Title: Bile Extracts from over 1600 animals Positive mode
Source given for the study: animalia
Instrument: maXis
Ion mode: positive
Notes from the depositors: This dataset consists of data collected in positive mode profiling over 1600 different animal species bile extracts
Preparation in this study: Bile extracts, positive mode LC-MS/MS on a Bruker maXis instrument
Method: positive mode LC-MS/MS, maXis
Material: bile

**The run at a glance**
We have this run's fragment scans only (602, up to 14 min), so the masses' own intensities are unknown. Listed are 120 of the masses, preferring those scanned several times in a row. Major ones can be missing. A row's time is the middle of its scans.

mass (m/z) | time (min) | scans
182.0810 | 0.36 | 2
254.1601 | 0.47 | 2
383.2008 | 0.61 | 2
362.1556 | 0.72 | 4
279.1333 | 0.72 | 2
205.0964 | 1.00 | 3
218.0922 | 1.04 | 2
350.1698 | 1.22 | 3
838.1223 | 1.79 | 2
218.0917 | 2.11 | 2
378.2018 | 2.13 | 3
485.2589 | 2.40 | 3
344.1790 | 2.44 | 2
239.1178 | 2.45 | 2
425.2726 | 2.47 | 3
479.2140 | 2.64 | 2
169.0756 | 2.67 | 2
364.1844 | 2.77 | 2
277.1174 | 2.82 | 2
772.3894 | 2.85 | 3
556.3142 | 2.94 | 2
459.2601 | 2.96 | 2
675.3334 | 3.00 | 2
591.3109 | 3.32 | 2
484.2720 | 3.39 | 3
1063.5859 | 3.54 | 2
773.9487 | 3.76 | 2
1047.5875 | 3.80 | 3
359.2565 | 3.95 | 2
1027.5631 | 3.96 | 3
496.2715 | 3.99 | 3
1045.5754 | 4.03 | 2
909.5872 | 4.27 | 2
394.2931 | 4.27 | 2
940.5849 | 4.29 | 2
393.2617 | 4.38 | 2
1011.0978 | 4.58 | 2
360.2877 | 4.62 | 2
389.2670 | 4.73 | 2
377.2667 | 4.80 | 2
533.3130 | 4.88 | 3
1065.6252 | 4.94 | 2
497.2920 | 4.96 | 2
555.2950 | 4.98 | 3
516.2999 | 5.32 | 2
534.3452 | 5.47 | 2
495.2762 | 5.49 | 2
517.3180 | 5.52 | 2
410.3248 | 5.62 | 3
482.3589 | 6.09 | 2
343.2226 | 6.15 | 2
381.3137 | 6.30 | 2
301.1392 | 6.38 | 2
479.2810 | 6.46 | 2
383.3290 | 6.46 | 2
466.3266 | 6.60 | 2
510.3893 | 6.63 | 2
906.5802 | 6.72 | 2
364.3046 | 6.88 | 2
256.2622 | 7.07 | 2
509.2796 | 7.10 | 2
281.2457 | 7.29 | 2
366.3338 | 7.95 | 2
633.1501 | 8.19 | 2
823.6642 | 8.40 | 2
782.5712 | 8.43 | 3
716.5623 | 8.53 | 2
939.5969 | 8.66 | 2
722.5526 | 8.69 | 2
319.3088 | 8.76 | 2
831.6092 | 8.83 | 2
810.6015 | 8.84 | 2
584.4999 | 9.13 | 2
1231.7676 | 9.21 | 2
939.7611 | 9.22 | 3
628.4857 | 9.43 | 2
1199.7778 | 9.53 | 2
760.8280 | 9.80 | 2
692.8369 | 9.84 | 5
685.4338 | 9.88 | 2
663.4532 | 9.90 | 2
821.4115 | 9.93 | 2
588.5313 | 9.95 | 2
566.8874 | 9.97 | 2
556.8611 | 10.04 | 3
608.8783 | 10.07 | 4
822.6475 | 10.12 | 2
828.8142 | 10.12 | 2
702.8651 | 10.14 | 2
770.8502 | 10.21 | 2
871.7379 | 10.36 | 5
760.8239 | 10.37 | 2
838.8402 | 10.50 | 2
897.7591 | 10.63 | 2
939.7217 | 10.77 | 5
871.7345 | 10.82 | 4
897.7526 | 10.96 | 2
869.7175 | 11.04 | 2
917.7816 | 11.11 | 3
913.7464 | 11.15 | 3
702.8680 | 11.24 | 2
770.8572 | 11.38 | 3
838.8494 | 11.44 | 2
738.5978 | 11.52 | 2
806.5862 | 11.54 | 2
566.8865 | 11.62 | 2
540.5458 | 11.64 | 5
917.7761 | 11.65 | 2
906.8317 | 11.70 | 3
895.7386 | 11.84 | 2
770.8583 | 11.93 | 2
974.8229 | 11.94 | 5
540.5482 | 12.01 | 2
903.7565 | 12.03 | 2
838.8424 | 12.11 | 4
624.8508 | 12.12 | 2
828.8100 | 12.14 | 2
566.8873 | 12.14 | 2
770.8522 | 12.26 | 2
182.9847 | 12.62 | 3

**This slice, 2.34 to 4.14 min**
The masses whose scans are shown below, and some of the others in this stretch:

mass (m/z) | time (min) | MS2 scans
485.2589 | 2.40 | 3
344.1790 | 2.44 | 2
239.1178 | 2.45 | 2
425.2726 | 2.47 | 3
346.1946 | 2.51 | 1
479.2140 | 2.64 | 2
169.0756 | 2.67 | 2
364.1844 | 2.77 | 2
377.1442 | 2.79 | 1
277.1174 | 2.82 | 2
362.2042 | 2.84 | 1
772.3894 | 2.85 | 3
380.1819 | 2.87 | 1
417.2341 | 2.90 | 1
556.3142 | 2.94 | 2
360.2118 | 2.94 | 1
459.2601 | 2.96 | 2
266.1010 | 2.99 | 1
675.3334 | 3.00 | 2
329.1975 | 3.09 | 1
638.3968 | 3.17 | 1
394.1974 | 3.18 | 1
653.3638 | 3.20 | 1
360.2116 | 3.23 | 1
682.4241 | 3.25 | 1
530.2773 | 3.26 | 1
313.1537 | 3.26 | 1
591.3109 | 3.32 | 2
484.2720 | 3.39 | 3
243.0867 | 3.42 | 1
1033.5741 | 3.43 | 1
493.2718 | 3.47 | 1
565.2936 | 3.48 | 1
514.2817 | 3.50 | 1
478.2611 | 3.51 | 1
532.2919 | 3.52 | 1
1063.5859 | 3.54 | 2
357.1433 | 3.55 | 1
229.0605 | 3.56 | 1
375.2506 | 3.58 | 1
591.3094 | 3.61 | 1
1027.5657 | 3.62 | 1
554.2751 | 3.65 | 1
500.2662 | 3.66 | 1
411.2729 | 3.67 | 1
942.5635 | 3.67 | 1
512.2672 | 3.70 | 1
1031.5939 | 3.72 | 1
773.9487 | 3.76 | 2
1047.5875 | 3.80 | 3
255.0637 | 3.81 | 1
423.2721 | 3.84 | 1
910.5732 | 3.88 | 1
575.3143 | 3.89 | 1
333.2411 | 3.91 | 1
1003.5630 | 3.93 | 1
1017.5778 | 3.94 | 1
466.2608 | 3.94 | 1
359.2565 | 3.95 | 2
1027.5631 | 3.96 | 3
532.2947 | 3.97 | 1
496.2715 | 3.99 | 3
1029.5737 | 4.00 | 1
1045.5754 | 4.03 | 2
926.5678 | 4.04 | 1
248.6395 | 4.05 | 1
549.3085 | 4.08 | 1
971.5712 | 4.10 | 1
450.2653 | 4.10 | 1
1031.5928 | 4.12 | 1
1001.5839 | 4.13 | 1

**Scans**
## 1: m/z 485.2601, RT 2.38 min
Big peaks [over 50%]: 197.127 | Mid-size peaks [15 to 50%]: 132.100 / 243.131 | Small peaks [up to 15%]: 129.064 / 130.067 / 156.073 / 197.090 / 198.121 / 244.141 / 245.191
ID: The ion is C22H37N4O8+. This scan alone may not settle the call.
Peak assignments: 198.121 = C9H16N3O2+; 197.127 = C10H17N2O2+; 197.090 = C9H13N2O3+; 129.064 = C5H9N2O2+

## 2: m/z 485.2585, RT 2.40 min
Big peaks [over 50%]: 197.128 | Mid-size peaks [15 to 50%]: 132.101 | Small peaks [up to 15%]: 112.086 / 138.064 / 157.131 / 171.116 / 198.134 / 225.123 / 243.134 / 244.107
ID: The ion is C22H37N4O8+. This scan alone may not settle the call.
Peak assignments: 244.107 = C13H14N3O2+; 243.134 = C11H19N2O4+; 225.123 = C11H17N2O3+; 197.128 = C10H17N2O2+; 171.116 = C13H15+; 157.131 = C8H17N2O+; 132.101 = C6H14NO2+; 112.086 = C5H10N3+

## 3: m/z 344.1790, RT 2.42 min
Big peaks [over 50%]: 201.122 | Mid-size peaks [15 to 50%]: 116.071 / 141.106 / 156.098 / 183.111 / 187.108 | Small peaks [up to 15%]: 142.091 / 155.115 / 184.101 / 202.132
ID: Tentative composition C15H26N3O6+. The call may need more than this one scan.
Peak assignments: 202.132 = C12H16N3+; 201.122 = C9H17N2O3+; 187.108 = C8H15N2O3+; 183.111 = C9H15N2O2+; 116.071 = C5H10NO2+

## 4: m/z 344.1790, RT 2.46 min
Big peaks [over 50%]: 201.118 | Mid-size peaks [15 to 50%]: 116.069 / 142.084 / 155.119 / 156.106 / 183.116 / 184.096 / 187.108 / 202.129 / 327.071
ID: Low-mass fragments fit 155.119 C8H15N2O+, 116.069 C5H10NO2+. No confident formula. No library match.

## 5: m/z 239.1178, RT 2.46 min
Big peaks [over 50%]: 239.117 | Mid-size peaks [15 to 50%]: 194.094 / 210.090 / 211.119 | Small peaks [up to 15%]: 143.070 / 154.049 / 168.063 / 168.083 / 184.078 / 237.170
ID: Tentative composition C15H15N2O+.

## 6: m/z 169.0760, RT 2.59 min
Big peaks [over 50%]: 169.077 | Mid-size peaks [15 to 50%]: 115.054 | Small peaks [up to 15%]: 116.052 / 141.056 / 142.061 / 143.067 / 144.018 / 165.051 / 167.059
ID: Tentatively Norharman, c1ccc2c(c1)[nH]c1cnccc12 (C11H8N2, [M+H]+). Class: Indoles and derivatives. This scan alone may not settle the call.
Candidates for C11H8N2 [M+H]+, with the chance of each: 0.58 Norharman, c1ccc2c(c1)[nH]c1cnccc12; 0.04 Carboline, c1ccc2c(c1)[nH]c1ncccc12; 0.38 none of these
Peak assignments: 169.077 = precursor; 115.054 = C9H7+ (loss of C2H2N2)

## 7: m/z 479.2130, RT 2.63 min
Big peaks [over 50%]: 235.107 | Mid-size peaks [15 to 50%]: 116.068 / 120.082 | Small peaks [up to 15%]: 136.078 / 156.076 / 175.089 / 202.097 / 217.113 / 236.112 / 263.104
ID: Likely formula C22H30N4O8 ([M+H]+, ion C22H31N4O8+). Class: Polypeptides.
Candidates for C22H30N4O8 [M+H]+, with the chance of each: 0.21 CC(O)C(NC(=O)C(Cc1ccccc1)NC(=O)C(N)CC(=O)O)C(=O)N1CCCC1C(=O)O (in silico); 0.79 none of these
Peak assignments: 235.107 = C12H15N2O3+; 202.097 = C11H12N3O+; 156.076 = C6H10N3O2+; 120.082 = C8H10N+

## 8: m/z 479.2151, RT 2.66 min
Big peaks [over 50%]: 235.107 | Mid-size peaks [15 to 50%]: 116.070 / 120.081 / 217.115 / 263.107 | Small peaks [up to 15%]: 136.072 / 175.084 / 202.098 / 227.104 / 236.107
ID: Likely formula C22H30N4O8 ([M+H]+, ion C22H31N4O8+). Class: Polypeptides.
Candidates for C22H30N4O8 [M+H]+, with the chance of each: 0.21 CC(O)C(NC(=O)C(Cc1ccccc1)NC(=O)C(N)CC(=O)O)C(=O)N1CCCC1C(=O)O (in silico); 0.79 none of these
Peak assignments: 263.107 = C18H15O2+; 236.107 = C16H14NO+; 235.107 = C12H15N2O3+; 202.098 = C11H12N3O+; 136.072 = C3H10N3O3+; 120.081 = C8H10N+; 116.070 = C5H10NO2+

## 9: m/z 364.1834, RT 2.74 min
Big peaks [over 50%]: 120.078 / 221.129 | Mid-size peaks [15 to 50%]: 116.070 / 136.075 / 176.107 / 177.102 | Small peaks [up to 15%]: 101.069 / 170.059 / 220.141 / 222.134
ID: Low-mass fragments fit 116.070 C5H10NO2+, 101.069 C4H9N2O+. No confident formula. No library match.

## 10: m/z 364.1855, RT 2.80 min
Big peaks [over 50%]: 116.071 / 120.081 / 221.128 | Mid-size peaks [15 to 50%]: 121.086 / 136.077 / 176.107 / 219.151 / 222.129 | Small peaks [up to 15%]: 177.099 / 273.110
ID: Tentative composition C18H26N3O5+.
Candidates for C18H25N3O5 [M+H]+, with the chance of each: 0.20 Thr-Phe-Pro, CC(O)C(N)C(=O)NC(Cc1ccccc1)C(=O)N1CCCC1C(=O)O; 0.06 Phe-Thr-Pro, CC(O)C(NC(=O)C(N)Cc1ccccc1)C(=O)N1CCCC1C(=O)O; 0.74 none of these
Peak assignments: 273.110 = C16H17O4+ (loss of C2H9N3O); 221.128 = C12H17N2O2+; 219.151 = C13H19N2O+; 176.107 = C11H14NO+; 136.077 = C8H10NO+; 120.081 = C8H10N+; 116.071 = C5H10NO2+

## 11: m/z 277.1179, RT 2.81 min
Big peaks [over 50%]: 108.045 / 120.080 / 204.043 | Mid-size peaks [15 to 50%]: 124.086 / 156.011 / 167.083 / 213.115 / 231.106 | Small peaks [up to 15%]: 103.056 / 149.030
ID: Likely formula C14H16N2O4 ([M+H]+, ion C14H17N2O4+). Class: Carboxylic acids and derivatives. This scan alone may not settle the call.
Peak assignments: 167.083 = C8H11N2O2+; 120.080 = C8H10N+; 108.045 = C6H6NO+

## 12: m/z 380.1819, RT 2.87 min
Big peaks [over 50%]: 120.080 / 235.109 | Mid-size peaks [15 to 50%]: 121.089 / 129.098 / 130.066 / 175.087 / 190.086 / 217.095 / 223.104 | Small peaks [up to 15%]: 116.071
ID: Tentative composition C18H26N3O6+. This scan alone may not settle the call.
Candidates for C18H25N3O6 [M+H]+, with the chance of each: 0.22 Asp-Phe-Val, CC(C)C(NC(=O)C(Cc1ccccc1)NC(=O)C(N)CC(=O)O)C(=O)O; 0.06 Phe-Asp-Val, CC(C)C(NC(=O)C(CC(=O)O)NC(=O)C(N)Cc1ccccc1)C(=O)O; 0.72 none of these
Peak assignments: 217.095 = C12H13N2O2+; 190.086 = C11H12NO2+; 175.087 = C10H11N2O+; 130.066 = C9H8N+; 120.080 = C8H10N+; 116.071 = C5H10NO2+

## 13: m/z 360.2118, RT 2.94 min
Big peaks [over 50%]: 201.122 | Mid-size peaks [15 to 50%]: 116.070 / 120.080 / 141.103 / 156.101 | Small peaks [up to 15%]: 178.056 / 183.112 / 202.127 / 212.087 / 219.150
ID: Likely formula C16H29N3O6 ([M+H]+, ion C16H30N3O6+).
Peak assignments: 219.150 = C13H19N2O+; 212.087 = C5H14N3O6+; 201.122 = C9H17N2O3+; 183.112 = C9H15N2O2+; 156.101 = C8H14NO2+; 141.103 = C7H13N2O+; 120.080 = C8H10N+; 116.070 = C5H10NO2+

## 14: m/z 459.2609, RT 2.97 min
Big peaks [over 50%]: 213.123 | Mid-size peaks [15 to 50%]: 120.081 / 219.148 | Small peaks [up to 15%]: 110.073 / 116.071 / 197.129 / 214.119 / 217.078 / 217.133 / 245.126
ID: Tentative composition C24H35N4O5+.
Peak assignments: 219.148 = C13H19N2O+; 217.133 = C13H17N2O+; 217.078 = C15H9N2+; 214.119 = C9H16N3O3+; 213.123 = C10H17N2O3+; 197.129 = C10H17N2O2+; 120.081 = C8H10N+; 116.071 = C5H10NO2+

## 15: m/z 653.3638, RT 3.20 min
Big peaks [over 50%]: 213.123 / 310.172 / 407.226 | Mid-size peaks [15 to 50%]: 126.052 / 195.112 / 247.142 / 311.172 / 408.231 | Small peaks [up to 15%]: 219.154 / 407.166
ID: Tentative composition C34H49N6O7+.
Peak assignments: 310.172 = C10H24N5O6+; 219.154 = C7H19N6O2+; 213.123 = C10H17N2O3+; 195.112 = C10H15N2O2+

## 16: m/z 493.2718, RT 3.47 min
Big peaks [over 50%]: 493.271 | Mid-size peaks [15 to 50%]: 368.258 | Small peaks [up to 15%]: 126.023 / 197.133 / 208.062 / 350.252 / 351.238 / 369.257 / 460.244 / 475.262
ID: Mass differences fit H2O to 475.262. Candidate ion formulas, none certain: C26H41N2O5S+ 0.35; C22H41N2O10+ 0.14; C29H37N2O5+ 0.13. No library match.

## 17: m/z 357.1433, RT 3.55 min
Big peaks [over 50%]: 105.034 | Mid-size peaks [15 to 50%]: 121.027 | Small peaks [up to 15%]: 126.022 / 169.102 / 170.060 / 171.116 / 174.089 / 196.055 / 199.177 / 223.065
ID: Tentative composition C19H21N2O5+. This scan alone may not settle the call.
Peak assignments: 171.116 = C13H15+; 170.060 = C11H8NO+; 169.102 = C13H13+; 121.027 = C7H5O2+; 105.034 = C7H5O+

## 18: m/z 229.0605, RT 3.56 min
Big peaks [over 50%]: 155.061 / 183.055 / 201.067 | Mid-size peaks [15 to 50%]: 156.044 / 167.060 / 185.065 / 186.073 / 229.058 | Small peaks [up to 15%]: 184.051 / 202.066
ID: Likely formula C12H8N2O3 ([M+H]+, ion C12H9N2O3+).
Candidates for C12H8N2O3 [M+H]+, with the chance of each: 0.03 4-oxo-1,5-dihydropyrido[3,2-b]indole-2-carboxylic acid, O=C(O)c1cc(=O)c2[nH]c3ccccc3c2[nH]1; 0.03 5-oxo-2,9-dihydropyrido[3,4-b]indole-3-carboxylic acid, O=C(O)c1cc2c(c[nH]1)[nH]c1cccc(=O)c12; 0.03 8-hydroxy-9H-pyrido[3,4-b]indole-3-carboxylic acid, O=C(O)c1cc2c(cn1)[nH]c1c(O)cccc12; 0.03 6-Hydroxy-beta-carboline-1-carboxylic acid, O=C(O)c1nccc2c1[nH]c1ccc(O)cc12; 0.88 none of these
Peak assignments: 229.058 = precursor; 201.067 = C11H9N2O2+ (loss of CO); 183.055 = C11H7N2O+ (loss of CH2O2); 167.060 = C11H7N2+ (loss of CH2O3); 156.044 = C10H6NO+ (loss of C2H3NO2); 155.061 = C10H7N2+ (loss of C2H2O3)

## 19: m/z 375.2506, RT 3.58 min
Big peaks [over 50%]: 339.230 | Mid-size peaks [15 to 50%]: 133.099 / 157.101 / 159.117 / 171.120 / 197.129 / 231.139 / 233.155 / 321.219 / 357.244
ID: The ion is C23H35O4+. Class: Steroids and steroid derivatives.
Candidates, with the chance of each: 0.27 CC(CC(=O)O)C1CCC2C3C(O)CC4CC(=O)CCC4(C)C3CC(O)C12C as [M+H-H2O]+; 0.19 Calcitroate, C=C1C(=CC=C2CCCC3(C)C2CCC3C(C)CC(=O)O)CC(O)CC1O as [M+H]+; 0.54 none of these
Peak assignments: 357.244 = C23H33O3+ (loss of H2O); 339.230 = C23H31O2+ (loss of 2 H2O); 321.219 = C23H29O+ (loss of 3 H2O); 233.155 = C15H21O2+; 231.139 = C15H19O2+; 159.117 = C12H15+; 157.101 = C12H13+; 133.099 = C10H13+

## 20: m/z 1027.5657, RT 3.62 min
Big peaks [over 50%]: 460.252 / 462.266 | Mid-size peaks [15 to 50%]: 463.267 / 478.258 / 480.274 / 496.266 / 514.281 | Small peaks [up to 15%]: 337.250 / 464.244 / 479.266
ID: [2M+H]+ of C26H43NO7S; a weak lead is CC(CCC(=O)NCCS(=O)(=O)O)C1CCC2C3C(O)CC4CC(O)CCC4(C)C3CC(=O)C12C or something close to it. Class: Steroids and steroid derivatives. Another ion of the same compound would help confirm this.

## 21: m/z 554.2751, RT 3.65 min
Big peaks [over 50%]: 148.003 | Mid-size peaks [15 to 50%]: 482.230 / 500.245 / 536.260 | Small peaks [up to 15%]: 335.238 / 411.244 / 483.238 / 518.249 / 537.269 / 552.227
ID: Likely formula C26H45NO8S ([M+Na]+, ion C26H45NNaO8S+). Class: Steroids and steroid derivatives.
Candidates for C26H45NO8S [M+Na]+, with the chance of each: 0.08 CC(CCC(=O)NCCS(=O)(=O)O)C1CCC2C3C(O)C(O)C4CC(O)CCC4(C)C3CC(O)C12C (in silico); 0.04 CC(CCC(=O)NCCS(=O)(=O)O)C1CCC2C3C(O)CC4C(O)C(O)CCC4(C)C3CC(O)C12C; 0.88 none of these
Peak assignments: 536.260 = C26H43NNaO7S+ (loss of H2O)

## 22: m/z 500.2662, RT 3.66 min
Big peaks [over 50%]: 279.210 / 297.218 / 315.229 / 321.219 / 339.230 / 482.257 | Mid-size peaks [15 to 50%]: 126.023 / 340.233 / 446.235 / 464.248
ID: Likely formula C25H41NO7S ([M+H]+, ion C25H42NO7S+). Class: Steroids and steroid derivatives.
Candidates for C25H41NO7S [M+H]+, with the chance of each: 0.17 CC(CC(=O)NCCS(=O)(=O)O)C1CCC2C3C(O)C(O)C4CC(=O)CCC4(C)C3CCC12C (in silico); 0.03 CC(CC(=O)NCCS(=O)(=O)O)C1CCC2C3C(=O)CC4CC(O)CCC4(C)C3C(O)CC12C (in silico); 0.80 none of these
Peak assignments: 482.257 = C25H40NO6S+ (loss of H2O); 464.248 = C25H38NO5S+ (loss of 2 H2O); 446.235 = C25H36NO4S+ (loss of 3 H2O); 339.230 = C23H31O2+; 321.219 = C23H29O+; 315.229 = C21H31O2+; 297.218 = C21H29O+; 126.023 = C2H8NO3S+

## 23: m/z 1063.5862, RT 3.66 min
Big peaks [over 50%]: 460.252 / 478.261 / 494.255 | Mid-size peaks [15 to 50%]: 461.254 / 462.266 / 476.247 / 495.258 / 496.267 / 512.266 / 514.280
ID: Likely formula C26H45NO8S ([2M+H]+, ion C52H91N2O16S2+). Class: Steroids and steroid derivatives. Another ion of the same compound would help confirm this.

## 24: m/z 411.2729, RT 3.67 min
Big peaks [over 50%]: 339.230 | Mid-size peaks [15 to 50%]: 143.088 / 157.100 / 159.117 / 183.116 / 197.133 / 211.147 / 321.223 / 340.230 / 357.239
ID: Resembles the [M+H]+ spectrum of 3alpha,6beta,7beta,12alpha-Tetrahydroxy-5beta-cholan-24-oic Acid (CC(CCC(=O)O)C1CCC2C3C(O)C(O)C4CC(O)CCC4(C)C3CC(O)C12C, m/z 425.2898); the precursor differs by -CH2. (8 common, 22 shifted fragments) Ion C23H39O6+, neutral C23H38O6. Treat the relationship as a lead only.
Peak assignments: 357.239 = C23H33O3+ (loss of 3 H2O); 339.230 = C23H31O2+; 211.147 = C16H19+; 197.133 = C15H17+; 183.116 = C14H15+; 159.117 = C12H15+; 157.100 = C12H13+

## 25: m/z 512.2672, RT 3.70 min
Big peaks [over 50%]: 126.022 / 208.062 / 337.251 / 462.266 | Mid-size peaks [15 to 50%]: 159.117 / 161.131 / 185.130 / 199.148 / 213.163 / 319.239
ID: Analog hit: (((3a,7a,14a)-3,7,14-trihydroxy-24-oxocholan-24-yl)amino)ethanesulfonic acid | CC(CCC(=O)NCCS(=O)(=O)O)C1CCC2(O)C3C(O)CC4CC(O)CCC4(C)C3CCC12C | [M+H-H2O]+ | delta +13.9793 | +O -H2. (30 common, 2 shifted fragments) Ion formula C26H42NO7S+. Reads as CH2 oxidized to a carbonyl. The link is tentative.
Peak assignments: 337.251 = C24H33O+; 319.239 = C24H31+; 213.163 = C16H21+; 199.148 = C15H19+; 185.130 = C14H17+; 161.131 = C12H17+; 159.117 = C12H15+; 126.022 = C2H8NO3S+

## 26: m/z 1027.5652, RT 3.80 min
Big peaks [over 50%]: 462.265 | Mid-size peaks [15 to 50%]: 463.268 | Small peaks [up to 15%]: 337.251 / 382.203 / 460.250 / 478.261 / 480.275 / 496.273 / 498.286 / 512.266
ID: Tentative composition C52H87N2O14S2+. Class: Steroids and steroid derivatives.

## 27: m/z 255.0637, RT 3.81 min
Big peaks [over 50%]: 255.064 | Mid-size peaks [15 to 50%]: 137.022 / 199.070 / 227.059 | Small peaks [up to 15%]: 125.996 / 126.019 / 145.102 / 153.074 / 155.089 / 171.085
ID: Tentative composition C15H11O4+.

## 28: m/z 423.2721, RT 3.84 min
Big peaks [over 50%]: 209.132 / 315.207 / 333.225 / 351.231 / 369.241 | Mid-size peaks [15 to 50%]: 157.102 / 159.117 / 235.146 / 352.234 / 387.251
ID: Likely formula C24H38O6 ([M+H]+, ion C24H39O6+). Class: Steroids and steroid derivatives.
Candidates for C24H38O6 [M+H]+, with the chance of each: 0.06 CC(CCC(=O)O)C1CCC2C3C(=O)C(O)C4CC(O)CCC4(C)C3CC(O)C12C; 0.04 CC(CCC(=O)O)C1CCC2C3C(O)CC4CC(O)CCC4(C)C3C(=O)C(O)C12C; 0.90 none of these
Peak assignments: 387.251 = C24H35O4+ (loss of 2 H2O); 369.241 = C24H33O3+ (loss of 3 H2O); 351.231 = C24H31O2+; 209.132 = C16H17+; 159.117 = C12H15+; 157.102 = C12H13+

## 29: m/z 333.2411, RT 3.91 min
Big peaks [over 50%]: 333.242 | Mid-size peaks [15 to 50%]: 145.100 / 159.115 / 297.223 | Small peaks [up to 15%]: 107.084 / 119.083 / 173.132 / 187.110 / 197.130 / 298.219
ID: The ion is C21H33O3+. Class: Steroids and steroid derivatives.
Candidates for C21H32O3 [M+H]+, with the chance of each: 0.07 Alfaxalone, CC(=O)C1CCC2C3CCC4CC(O)CCC4(C)C3C(=O)CC12C; 0.04 CC(=O)C1CCC2C3CCC4CCCC(O)C4(C)C3C(=O)CC12C; 0.04 CC(=O)C1CCC2C3CC=C4CC(O)CCC4(C)C3CC(O)C12C; 0.85 none of these
Peak assignments: 333.242 = precursor; 297.223 = C21H29O+ (loss of 2 H2O); 187.110 = C13H15O+; 173.132 = C13H17+; 159.115 = C12H15+; 145.100 = C11H13+; 107.084 = C8H11+

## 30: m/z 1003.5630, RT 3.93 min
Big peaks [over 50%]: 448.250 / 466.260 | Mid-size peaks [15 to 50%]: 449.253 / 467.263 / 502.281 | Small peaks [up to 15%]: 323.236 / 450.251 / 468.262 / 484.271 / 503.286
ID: The ion is C50H87N2O14S2+. Class: Steroids and steroid derivatives.

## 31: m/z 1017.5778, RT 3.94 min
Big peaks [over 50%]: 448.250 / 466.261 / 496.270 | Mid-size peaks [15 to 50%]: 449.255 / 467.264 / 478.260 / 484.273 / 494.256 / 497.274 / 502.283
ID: Tentative composition C46H89N4O16S2+. Another ion of the same compound would help confirm this.

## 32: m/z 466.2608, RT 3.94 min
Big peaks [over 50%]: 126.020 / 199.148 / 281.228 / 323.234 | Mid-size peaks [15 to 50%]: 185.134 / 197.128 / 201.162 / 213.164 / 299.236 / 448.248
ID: The ion is C25H40NO5S+. Class: Steroids and steroid derivatives.
Peak assignments: 448.248 = C25H38NO4S+ (loss of H2O); 323.234 = C23H31O+; 299.236 = C21H31O+; 213.164 = C16H21+; 201.162 = C15H21+; 199.148 = C15H19+; 126.020 = C2H8NO3S+

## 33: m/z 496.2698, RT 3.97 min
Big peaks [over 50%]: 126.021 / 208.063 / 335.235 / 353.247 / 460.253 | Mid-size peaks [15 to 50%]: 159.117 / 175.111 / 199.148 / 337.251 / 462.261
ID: The ion is C26H42NO6S+. Class: Steroids and steroid derivatives.
Peak assignments: 460.253 = C26H38NO4S+ (loss of 2 H2O); 337.251 = C24H33O+; 335.235 = C24H31O+; 208.063 = C7H14NO4S+; 199.148 = C15H19+; 175.111 = C12H15O+; 159.117 = C12H15+; 126.021 = C2H8NO3S+

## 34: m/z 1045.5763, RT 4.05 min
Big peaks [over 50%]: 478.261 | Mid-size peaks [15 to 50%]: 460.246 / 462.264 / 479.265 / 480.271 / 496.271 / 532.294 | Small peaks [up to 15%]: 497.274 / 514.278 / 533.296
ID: Tentative composition C52H89N2O15S2+. Another ion of the same compound would help confirm this.

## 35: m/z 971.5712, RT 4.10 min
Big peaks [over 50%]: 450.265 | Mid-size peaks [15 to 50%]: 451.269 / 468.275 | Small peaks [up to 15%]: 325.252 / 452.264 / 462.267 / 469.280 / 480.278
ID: The ion is C50H87N2O12S2+. Class: Steroids and steroid derivatives.

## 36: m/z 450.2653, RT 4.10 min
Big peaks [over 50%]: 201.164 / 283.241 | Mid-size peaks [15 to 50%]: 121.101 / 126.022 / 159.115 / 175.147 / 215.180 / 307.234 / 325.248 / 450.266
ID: The ion is C25H40NO4S+. Class: Steroids and steroid derivatives.
Peak assignments: 450.266 = precursor; 283.241 = C21H31+; 215.180 = C16H23+; 201.164 = C15H21+; 175.147 = C13H19+; 159.115 = C12H15+; 126.022 = C2H8NO3S+; 121.101 = C9H13+

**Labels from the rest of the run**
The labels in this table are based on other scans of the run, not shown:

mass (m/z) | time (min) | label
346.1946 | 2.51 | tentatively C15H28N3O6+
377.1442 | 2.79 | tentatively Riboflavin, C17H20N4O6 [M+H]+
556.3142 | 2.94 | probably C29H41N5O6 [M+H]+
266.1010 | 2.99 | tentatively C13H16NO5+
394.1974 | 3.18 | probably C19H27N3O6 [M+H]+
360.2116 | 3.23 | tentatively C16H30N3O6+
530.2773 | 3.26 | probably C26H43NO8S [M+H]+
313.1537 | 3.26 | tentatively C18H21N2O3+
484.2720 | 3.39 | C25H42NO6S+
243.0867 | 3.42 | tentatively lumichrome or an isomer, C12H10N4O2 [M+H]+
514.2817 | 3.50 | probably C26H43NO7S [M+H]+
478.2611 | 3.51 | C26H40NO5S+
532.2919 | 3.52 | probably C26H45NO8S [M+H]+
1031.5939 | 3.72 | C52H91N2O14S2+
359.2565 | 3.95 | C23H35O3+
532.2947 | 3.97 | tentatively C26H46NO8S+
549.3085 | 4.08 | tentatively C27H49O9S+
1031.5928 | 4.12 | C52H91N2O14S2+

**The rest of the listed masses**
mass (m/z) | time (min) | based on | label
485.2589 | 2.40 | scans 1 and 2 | probably C22H37N4O8+
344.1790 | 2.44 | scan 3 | tentatively C15H26N3O6+
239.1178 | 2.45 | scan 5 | tentatively C15H15N2O+
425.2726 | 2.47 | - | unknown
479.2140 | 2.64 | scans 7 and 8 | probably C22H30N4O8 [M+H]+
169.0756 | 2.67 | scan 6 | tentatively Norharman, C11H8N2 [M+H]+
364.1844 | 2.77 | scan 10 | tentatively C18H26N3O5+
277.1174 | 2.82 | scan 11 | probably C14H16N2O4 [M+H]+
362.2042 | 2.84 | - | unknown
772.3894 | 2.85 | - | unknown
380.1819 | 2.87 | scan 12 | tentatively C18H26N3O6+
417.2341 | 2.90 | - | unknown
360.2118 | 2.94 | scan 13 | probably C16H29N3O6 [M+H]+
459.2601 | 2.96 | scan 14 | tentatively C24H35N4O5+
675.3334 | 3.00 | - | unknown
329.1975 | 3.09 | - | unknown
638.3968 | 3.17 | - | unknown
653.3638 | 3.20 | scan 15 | tentatively C34H49N6O7+
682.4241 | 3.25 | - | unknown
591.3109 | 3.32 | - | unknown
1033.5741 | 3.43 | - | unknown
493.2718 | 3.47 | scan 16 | unknown
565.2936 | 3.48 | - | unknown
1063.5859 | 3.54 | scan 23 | probably C26H45NO8S [2M+H]+
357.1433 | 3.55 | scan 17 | tentatively C19H21N2O5+
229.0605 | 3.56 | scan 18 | probably C12H8N2O3 [M+H]+
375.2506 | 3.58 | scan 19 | C23H35O4+
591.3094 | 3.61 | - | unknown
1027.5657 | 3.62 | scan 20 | tentatively CC(CCC(=O)NCCS(=O)(=O)O)C1CCC2C3C(O)CC4CC(O)CCC4(C)C3CC(=O)C12C or an isomer, C26H43NO7S [2M+H]+
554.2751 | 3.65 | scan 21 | probably C26H45NO8S [M+Na]+
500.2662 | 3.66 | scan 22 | probably C25H41NO7S [M+H]+
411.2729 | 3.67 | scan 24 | probably C23H38O6 [M+H]+
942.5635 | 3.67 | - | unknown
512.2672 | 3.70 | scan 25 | C26H42NO7S+
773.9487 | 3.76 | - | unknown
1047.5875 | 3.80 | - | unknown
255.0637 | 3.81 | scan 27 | tentatively C15H11O4+
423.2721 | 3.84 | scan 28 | probably C24H38O6 [M+H]+
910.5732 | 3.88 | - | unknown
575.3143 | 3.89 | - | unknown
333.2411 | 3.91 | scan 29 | C21H33O3+
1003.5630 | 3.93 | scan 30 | C50H87N2O14S2+
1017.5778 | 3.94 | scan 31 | tentatively C46H89N4O16S2+
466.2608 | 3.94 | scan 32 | C25H40NO5S+
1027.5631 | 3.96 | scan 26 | tentatively C52H87N2O14S2+
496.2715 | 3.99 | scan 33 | C26H42NO6S+
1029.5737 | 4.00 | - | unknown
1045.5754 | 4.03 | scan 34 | tentatively C52H89N2O15S2+
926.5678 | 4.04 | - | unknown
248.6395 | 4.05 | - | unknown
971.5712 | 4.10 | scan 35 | C50H87N2O12S2+
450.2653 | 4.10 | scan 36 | C25H40NO4S+
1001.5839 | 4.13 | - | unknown